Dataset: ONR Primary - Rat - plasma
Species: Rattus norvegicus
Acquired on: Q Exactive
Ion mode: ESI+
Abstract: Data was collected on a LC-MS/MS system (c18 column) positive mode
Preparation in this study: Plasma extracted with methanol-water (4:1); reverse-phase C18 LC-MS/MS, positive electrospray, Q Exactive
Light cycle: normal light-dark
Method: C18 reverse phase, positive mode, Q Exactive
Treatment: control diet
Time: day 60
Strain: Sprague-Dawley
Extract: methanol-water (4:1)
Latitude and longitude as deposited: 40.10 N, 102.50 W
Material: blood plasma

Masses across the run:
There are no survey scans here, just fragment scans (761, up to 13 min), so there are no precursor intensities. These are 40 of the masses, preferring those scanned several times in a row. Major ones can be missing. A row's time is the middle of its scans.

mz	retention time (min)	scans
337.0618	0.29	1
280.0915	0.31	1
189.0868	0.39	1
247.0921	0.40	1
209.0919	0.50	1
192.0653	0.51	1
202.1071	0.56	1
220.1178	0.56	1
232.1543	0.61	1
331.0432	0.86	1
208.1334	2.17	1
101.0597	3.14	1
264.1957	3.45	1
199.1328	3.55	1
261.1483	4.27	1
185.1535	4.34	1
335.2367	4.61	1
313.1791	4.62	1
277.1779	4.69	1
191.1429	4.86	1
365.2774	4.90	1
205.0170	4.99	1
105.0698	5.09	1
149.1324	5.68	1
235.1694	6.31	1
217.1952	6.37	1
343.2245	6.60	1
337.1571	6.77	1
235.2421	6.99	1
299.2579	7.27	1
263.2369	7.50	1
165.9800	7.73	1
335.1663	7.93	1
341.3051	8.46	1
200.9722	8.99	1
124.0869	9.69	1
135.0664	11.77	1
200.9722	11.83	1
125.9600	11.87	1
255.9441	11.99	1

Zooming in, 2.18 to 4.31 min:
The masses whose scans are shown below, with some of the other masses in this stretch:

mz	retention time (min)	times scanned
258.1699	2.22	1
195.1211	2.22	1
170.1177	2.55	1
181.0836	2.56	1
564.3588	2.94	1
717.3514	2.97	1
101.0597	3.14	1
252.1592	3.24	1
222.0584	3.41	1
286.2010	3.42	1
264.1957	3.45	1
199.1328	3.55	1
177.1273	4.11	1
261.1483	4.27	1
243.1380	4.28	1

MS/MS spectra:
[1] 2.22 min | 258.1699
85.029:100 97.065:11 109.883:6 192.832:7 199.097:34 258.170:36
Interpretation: Peaks explained: 199.097 C10H15O4+, 97.065 C6H9O+, 85.029 C4H5O2+. Composition C13H24NO4+; not identified further. Class: Fatty Acyls.

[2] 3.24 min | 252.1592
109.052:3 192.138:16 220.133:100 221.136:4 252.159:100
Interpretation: Fragments: 220.133 C13H18NO2+, 192.138 C12H18NO+. C14H22NO3+; most likely C14H21NO3 as [M+H]+. No structure assigned.
Chance of each structure for C14H21NO3 [M+H]+: COC(=O)CCCCCCCc1ccc(O)cn1 (in silico) (0.10); other (0.90)

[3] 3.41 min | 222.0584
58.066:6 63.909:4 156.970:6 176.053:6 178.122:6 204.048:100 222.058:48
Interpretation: Assigned product ions: 204.048 C11H10NOS+, 176.053 C10H10NS+, 58.066 C3H8N+. C11H12NO2S+; most likely C11H11NO2S as [M+H]+. No structure assigned.
Chance of each structure for C11H11NO2S [M+H]+: 4-(1,3-benzothiazol-2-yl)butanoic acid, O=C(O)CCCc1nc2ccccc2s1 (0.20); other (0.80)

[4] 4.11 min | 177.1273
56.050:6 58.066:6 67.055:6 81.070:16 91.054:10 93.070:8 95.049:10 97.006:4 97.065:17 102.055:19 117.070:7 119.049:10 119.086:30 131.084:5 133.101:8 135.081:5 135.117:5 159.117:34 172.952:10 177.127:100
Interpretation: Fragments: 159.117 C12H15+, 119.086 C9H11+, 97.065 C6H9O+, 81.070 C6H9+. Composition C12H17O+; not identified further.

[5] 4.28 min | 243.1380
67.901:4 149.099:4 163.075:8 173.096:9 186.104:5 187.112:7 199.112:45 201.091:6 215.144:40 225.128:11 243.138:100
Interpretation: Fragment formulas: 225.128 C16H17O+, 215.144 C15H19O+, 199.112 C14H15O+, 173.096 C12H13O+. Composition C16H19O2+; not identified further.

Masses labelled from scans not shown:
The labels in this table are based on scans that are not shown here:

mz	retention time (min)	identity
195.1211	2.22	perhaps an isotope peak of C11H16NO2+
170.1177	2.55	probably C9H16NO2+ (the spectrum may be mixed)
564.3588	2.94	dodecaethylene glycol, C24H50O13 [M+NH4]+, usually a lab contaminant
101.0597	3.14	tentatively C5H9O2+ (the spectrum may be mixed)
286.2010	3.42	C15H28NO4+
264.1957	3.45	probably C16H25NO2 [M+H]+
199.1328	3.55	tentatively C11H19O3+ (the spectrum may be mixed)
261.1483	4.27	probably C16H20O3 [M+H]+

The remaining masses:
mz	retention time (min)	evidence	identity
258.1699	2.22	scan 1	C13H24NO4+
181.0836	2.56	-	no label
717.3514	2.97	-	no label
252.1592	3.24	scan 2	probably C14H21NO3 [M+H]+
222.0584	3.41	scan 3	probably C11H11NO2S [M+H]+
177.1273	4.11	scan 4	C12H17O+
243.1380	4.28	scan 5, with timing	probably [M+H-H2O]+ of the molecule that gives 261.1483 (C16H20O3)

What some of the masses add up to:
- At 4.27 min, 2 masses probably come from one molecule, C16H20O3: 261.1483 [M+H]+ and 243.1380 [M+H-H2O]+.